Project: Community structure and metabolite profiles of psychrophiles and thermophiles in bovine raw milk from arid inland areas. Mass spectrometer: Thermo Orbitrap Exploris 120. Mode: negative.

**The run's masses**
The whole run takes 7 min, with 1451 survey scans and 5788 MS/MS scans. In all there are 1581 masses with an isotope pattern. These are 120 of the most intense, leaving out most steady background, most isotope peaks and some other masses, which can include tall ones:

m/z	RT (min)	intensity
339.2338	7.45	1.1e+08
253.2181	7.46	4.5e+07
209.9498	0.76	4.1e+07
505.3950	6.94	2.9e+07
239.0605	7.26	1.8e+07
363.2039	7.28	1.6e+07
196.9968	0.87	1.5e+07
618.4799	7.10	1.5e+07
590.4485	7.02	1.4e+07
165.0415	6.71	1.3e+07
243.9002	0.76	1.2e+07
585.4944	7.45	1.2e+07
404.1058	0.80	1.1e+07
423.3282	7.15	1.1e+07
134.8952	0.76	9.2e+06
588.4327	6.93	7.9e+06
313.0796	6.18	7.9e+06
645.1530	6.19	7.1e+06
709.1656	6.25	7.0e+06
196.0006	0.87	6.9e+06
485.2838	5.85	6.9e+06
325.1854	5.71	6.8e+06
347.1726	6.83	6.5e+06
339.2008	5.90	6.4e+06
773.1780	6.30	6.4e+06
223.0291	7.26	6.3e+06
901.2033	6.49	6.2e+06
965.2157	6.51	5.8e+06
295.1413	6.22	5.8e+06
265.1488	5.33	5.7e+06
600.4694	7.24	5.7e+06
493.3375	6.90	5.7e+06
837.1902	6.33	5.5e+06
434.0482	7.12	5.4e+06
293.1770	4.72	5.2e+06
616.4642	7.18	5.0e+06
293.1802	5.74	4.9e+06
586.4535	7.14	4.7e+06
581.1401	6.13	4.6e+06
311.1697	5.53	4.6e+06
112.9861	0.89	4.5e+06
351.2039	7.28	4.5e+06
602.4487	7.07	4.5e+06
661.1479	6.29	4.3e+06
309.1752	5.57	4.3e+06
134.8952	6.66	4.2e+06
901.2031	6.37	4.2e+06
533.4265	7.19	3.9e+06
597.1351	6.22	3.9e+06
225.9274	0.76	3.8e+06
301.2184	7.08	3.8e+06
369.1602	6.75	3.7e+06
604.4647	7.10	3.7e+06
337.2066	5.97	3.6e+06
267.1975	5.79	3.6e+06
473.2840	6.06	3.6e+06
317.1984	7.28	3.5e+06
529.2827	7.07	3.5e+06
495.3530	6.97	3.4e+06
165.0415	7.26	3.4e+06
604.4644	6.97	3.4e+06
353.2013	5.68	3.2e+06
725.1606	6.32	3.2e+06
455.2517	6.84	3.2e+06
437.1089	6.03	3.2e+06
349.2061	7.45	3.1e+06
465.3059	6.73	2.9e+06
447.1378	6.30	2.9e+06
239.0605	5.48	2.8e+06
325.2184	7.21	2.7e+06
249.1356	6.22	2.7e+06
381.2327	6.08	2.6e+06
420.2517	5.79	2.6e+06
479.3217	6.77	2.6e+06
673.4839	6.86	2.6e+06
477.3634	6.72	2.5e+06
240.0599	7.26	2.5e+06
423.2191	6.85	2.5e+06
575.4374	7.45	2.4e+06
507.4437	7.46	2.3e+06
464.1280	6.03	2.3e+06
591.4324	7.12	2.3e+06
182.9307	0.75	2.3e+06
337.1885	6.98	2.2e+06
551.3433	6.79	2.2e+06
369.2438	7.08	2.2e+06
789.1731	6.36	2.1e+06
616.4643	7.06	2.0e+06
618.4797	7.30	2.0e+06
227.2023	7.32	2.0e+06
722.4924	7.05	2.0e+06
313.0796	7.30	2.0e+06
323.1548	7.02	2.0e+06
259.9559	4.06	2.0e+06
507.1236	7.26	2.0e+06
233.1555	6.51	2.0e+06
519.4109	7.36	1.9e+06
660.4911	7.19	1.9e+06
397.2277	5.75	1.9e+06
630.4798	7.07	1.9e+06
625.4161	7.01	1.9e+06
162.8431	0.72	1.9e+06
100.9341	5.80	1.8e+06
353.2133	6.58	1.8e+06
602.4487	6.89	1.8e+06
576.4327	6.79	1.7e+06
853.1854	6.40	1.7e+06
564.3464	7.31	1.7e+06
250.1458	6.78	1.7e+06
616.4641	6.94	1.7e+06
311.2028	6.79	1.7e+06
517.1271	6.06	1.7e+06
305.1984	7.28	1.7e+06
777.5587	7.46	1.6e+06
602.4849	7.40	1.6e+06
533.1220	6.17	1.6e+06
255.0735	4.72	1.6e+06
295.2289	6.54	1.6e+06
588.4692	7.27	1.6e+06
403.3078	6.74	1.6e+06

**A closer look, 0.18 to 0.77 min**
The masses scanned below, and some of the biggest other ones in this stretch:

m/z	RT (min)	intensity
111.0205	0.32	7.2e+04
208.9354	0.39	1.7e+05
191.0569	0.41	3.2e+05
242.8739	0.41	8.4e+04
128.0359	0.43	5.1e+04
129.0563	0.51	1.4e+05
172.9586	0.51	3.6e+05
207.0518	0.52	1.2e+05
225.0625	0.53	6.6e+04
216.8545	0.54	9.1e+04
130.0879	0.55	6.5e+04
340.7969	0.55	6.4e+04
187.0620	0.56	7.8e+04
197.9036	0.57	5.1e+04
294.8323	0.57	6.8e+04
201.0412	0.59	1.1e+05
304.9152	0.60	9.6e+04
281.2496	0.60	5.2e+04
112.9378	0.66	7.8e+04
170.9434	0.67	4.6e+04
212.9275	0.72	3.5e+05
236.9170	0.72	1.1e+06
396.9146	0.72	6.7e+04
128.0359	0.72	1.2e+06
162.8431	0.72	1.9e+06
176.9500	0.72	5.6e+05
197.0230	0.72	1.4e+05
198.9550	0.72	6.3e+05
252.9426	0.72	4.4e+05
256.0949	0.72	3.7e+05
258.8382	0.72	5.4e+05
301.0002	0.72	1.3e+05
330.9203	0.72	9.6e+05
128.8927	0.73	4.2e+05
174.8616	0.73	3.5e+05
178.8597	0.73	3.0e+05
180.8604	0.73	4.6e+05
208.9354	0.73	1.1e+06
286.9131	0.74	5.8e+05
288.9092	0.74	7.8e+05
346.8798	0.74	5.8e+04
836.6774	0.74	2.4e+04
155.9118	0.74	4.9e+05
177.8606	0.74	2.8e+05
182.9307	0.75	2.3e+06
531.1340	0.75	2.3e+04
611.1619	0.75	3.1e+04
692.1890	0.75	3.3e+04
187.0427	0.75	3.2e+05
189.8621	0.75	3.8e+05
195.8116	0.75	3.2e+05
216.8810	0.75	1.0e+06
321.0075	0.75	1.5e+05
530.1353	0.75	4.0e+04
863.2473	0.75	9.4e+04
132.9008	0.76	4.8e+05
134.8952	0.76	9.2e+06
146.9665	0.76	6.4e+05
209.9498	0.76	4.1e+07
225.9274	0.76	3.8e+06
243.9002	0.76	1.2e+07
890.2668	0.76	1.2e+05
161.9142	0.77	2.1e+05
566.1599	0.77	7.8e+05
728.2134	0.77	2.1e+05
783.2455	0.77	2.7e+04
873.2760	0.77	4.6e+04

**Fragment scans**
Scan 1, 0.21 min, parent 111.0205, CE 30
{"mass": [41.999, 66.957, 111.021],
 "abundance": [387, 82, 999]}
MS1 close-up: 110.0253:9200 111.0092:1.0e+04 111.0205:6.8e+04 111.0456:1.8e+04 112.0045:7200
Composition C4H3N2O2-; not identified further. (p = 0.99).
Possible structures for C4H4N2O2 [M-H]- (probability): 16% Uracil, O=c1cc[nH]c(=O)[nH]1; 84% something else
Peak formulas, by exact mass: 111.021 C4H3N2O2- precursor; 41.999 CNO- loss of C3H3NO

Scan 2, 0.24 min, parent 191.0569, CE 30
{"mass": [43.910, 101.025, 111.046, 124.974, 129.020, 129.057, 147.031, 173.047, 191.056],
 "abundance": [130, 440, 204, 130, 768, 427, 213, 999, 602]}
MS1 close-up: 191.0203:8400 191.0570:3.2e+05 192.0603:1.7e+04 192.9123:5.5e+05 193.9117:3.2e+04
Composition C7H11O6-; not identified further. A better scan would help confirm this.

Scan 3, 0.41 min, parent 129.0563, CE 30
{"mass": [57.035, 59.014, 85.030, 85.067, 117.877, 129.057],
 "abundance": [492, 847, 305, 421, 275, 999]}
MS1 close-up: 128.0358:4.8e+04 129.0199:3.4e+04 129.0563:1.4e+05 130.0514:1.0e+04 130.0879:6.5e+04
Composition C6H9O3-; not identified further. (p = 1.00).
Peak formulas, by exact mass: 129.057 C6H9O3- precursor; 85.067 C5H9O- loss of CO2; 85.030 C4H5O2- loss of C2H4O; 59.014 C2H3O2- loss of C4H6O; 57.035 C3H5O- loss of C3H4O2

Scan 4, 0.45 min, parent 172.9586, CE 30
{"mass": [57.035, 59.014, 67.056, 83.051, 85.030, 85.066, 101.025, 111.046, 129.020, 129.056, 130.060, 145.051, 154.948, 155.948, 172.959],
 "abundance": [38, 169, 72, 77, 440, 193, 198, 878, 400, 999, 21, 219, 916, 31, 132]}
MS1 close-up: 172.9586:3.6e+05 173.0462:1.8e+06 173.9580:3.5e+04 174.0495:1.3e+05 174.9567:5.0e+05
Neutral losses: H2O to 154.948. The spectrum may be mixed.

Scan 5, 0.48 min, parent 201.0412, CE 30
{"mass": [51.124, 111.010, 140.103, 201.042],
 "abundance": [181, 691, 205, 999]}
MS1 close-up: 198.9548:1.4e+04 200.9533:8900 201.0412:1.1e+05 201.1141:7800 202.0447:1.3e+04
Composition C8H9O6-; not identified further. (p = 0.98).
Peak formulas, by exact mass: 201.042 C8H9O6- precursor; 111.010 C5H3O3- loss of C3H6O3

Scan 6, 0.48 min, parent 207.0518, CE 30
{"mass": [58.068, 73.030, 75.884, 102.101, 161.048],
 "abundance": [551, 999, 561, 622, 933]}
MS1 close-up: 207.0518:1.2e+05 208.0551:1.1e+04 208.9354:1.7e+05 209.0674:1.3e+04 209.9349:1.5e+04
Composition C7H11O7-; not identified further.

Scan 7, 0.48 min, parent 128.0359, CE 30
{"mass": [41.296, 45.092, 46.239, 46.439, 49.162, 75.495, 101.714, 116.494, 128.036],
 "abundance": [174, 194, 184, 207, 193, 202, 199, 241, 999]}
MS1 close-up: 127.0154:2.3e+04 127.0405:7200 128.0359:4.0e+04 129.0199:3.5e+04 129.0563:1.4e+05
Tentative composition C5H6NO3-. A better scan would help confirm this. Much of the strong signal is not assigned to this ion.

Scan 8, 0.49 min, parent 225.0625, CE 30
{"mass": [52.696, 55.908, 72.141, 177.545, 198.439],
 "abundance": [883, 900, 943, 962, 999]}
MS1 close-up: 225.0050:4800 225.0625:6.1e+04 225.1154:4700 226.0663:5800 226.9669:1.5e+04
Composition C7H13O8-; not identified further. A better scan would help confirm this. Much of the strong signal is not assigned to this ion.

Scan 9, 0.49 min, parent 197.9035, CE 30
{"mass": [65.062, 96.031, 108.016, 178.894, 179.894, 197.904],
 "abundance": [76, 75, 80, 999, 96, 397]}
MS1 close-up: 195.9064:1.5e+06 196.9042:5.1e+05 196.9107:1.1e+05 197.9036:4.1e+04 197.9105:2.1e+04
Reads as inorganic or metal-containing ion. (p = 0.65)

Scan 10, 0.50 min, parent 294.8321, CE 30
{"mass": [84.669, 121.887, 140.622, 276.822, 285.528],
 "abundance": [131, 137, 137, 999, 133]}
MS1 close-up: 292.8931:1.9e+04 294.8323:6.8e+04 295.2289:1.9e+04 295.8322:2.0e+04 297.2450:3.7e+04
Reads as inorganic or metal-containing ion. A better scan would help confirm this. (p = 0.78)

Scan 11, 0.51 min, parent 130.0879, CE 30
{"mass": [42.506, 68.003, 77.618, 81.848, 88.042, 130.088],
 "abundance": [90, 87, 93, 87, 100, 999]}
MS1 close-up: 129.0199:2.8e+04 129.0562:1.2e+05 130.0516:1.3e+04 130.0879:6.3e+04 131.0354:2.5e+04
Composition C6H12NO2-; not identified further. A better scan would help confirm this.

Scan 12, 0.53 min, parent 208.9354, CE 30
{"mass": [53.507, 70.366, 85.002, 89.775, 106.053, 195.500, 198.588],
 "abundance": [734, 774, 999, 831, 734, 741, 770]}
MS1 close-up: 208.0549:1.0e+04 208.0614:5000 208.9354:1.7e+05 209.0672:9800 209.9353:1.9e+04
Tentative composition C5H3Cl2N2OS-. A better scan would help confirm this. Much of the strong signal is not assigned to this ion.

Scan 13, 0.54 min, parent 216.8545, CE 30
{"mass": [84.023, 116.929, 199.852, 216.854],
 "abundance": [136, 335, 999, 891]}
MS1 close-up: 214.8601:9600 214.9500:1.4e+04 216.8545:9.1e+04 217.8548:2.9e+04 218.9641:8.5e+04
Reads as inorganic or metal-containing ion. A better scan would help confirm this. (p = 0.78)

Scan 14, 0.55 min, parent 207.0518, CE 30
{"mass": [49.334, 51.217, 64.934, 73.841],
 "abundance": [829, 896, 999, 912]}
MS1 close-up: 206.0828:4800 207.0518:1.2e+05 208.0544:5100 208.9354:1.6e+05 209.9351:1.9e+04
Composition C7H11O7-; not identified further. A better scan would help confirm this. Much of the strong signal is not assigned to this ion.

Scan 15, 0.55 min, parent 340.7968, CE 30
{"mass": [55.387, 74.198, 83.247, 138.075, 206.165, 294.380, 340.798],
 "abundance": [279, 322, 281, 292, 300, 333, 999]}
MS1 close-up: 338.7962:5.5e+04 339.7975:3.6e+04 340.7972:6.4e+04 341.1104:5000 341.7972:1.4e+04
Reads as inorganic or metal-containing ion. A better scan would help confirm this. (p = 0.78)

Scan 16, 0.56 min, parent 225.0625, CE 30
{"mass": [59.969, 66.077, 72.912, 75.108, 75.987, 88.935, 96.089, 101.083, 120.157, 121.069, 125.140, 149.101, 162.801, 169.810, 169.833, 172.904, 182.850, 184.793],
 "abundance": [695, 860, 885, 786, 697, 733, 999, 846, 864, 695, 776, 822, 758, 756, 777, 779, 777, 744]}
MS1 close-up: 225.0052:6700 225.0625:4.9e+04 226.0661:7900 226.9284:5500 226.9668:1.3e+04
Composition C7H13O8-; not identified further. A better scan would help confirm this. Much of the strong signal is not assigned to this ion.

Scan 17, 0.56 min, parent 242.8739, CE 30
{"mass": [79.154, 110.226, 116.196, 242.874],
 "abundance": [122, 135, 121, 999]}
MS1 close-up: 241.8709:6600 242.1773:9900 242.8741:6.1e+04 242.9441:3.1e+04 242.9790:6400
Reads as inorganic or metal-containing ion. A better scan would help confirm this. (p = 0.78)

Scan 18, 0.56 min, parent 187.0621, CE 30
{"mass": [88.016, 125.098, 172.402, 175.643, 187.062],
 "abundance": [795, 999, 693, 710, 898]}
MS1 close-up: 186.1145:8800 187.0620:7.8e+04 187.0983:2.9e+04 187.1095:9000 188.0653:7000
Composition C8H11O5-; not identified further. A better scan would help confirm this. Much of the strong signal is not assigned to this ion.

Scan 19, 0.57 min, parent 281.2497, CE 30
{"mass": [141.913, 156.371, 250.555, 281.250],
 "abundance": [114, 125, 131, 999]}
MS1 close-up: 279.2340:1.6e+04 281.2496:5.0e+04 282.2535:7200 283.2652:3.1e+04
Composition C18H33O2-; not identified further. A better scan would help confirm this.

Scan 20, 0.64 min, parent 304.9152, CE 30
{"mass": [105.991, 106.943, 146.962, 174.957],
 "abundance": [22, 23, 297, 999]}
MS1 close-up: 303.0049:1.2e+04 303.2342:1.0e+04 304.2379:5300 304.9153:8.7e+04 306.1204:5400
Reads as inorganic or metal-containing ion. (p = 0.65)

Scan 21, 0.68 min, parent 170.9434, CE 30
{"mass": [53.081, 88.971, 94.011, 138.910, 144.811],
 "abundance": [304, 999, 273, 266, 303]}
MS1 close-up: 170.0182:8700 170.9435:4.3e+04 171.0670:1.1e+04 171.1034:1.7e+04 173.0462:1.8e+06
Tentative composition C2H3O5S2-.

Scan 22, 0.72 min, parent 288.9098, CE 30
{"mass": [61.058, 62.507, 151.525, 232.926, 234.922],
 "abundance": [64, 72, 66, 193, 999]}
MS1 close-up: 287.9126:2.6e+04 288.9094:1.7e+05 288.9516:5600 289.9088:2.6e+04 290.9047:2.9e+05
Tentative composition C6H4Cl2O7P-. A better scan would help confirm this. (p = 0.72)

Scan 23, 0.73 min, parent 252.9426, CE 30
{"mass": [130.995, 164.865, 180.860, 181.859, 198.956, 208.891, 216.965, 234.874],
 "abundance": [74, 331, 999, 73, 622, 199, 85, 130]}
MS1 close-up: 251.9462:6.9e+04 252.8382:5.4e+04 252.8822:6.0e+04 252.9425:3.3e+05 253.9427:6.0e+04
Reads as inorganic or metal-containing ion. (p = 0.80)

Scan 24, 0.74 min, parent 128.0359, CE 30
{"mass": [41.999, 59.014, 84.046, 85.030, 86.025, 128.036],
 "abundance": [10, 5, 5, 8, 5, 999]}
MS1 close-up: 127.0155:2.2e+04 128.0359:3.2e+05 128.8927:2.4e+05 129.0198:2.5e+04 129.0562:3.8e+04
Ion C5H6NO3-, likely [M-H]- of C5H7NO3; structure open. (p = 0.86).
Possible structures for C5H7NO3 [M-H]- (probability): 41% dimethadione, CC1(C)OC(=O)N=C1O; 4% 2-(4-oxoazetidin-2-yl)acetic acid, O=C(O)CC1CC(=O)N1; 55% something else
Peak formulas, by exact mass: 128.036 C5H6NO3- precursor; 86.025 C3H4NO2- loss of C2H2O; 85.030 C4H5O2- loss of HNCO; 84.046 C4H6NO- loss of CO2; 59.014 C2H3O2- loss of C3H3NO; 41.999 CNO- loss of C4H6O2

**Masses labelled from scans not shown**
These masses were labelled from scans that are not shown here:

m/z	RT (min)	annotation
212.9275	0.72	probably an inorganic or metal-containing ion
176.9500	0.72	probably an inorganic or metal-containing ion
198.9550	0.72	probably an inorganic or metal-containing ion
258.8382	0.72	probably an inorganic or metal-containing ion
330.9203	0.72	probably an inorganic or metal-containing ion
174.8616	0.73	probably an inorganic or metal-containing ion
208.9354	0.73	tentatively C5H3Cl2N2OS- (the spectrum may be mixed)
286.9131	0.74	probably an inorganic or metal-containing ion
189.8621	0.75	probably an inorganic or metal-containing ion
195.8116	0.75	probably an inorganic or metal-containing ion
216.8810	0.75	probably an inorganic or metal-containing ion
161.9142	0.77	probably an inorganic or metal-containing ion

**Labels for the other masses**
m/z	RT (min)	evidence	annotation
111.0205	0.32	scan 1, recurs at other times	C4H3N2O2- (perhaps background, or a peak's tail)
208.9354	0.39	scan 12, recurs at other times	tentatively C5H3Cl2N2OS- (the spectrum may be mixed) (perhaps background, or a peak's tail)
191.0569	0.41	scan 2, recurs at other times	probably C7H11O6- (perhaps background, or a peak's tail)
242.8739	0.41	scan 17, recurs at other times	probably an inorganic or metal-containing ion (perhaps background, or a peak's tail)
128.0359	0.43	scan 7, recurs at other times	tentatively C5H6NO3- (the spectrum may be mixed) (perhaps background, or a peak's tail)
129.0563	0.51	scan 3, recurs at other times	C6H9O3- (perhaps background, or a peak's tail)
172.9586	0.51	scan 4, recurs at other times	not assigned (perhaps background, or a peak's tail)
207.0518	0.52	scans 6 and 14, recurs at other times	probably C7H11O7- (perhaps background, or a peak's tail)
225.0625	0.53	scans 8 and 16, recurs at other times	probably C7H13O8- (the spectrum may be mixed) (perhaps background, or a peak's tail)
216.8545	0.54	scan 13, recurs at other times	probably an inorganic or metal-containing ion (perhaps background, or a peak's tail)
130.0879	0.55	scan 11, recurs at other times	probably C6H12NO2- (perhaps background, or a peak's tail)
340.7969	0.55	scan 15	probably an inorganic or metal-containing ion
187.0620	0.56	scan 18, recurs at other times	probably C8H11O5- (the spectrum may be mixed) (perhaps background, or a peak's tail)
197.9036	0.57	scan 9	probably an inorganic or metal-containing ion
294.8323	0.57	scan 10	probably an inorganic or metal-containing ion
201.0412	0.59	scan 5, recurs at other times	C8H9O6- (perhaps background, or a peak's tail)
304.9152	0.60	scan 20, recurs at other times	probably an inorganic or metal-containing ion (perhaps background, or a peak's tail)
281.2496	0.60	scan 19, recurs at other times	probably C18H33O2- (perhaps background, or a peak's tail)
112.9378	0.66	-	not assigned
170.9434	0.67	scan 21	tentatively C2H3O5S2-
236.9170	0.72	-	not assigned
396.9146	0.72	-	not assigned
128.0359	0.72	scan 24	probably C5H7NO3 [M-H]-
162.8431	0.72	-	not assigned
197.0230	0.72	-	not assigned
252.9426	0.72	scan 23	probably an inorganic or metal-containing ion
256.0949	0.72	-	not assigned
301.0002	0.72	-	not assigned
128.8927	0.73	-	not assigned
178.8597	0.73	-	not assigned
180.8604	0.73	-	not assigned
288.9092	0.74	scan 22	tentatively C6H4Cl2O7P-
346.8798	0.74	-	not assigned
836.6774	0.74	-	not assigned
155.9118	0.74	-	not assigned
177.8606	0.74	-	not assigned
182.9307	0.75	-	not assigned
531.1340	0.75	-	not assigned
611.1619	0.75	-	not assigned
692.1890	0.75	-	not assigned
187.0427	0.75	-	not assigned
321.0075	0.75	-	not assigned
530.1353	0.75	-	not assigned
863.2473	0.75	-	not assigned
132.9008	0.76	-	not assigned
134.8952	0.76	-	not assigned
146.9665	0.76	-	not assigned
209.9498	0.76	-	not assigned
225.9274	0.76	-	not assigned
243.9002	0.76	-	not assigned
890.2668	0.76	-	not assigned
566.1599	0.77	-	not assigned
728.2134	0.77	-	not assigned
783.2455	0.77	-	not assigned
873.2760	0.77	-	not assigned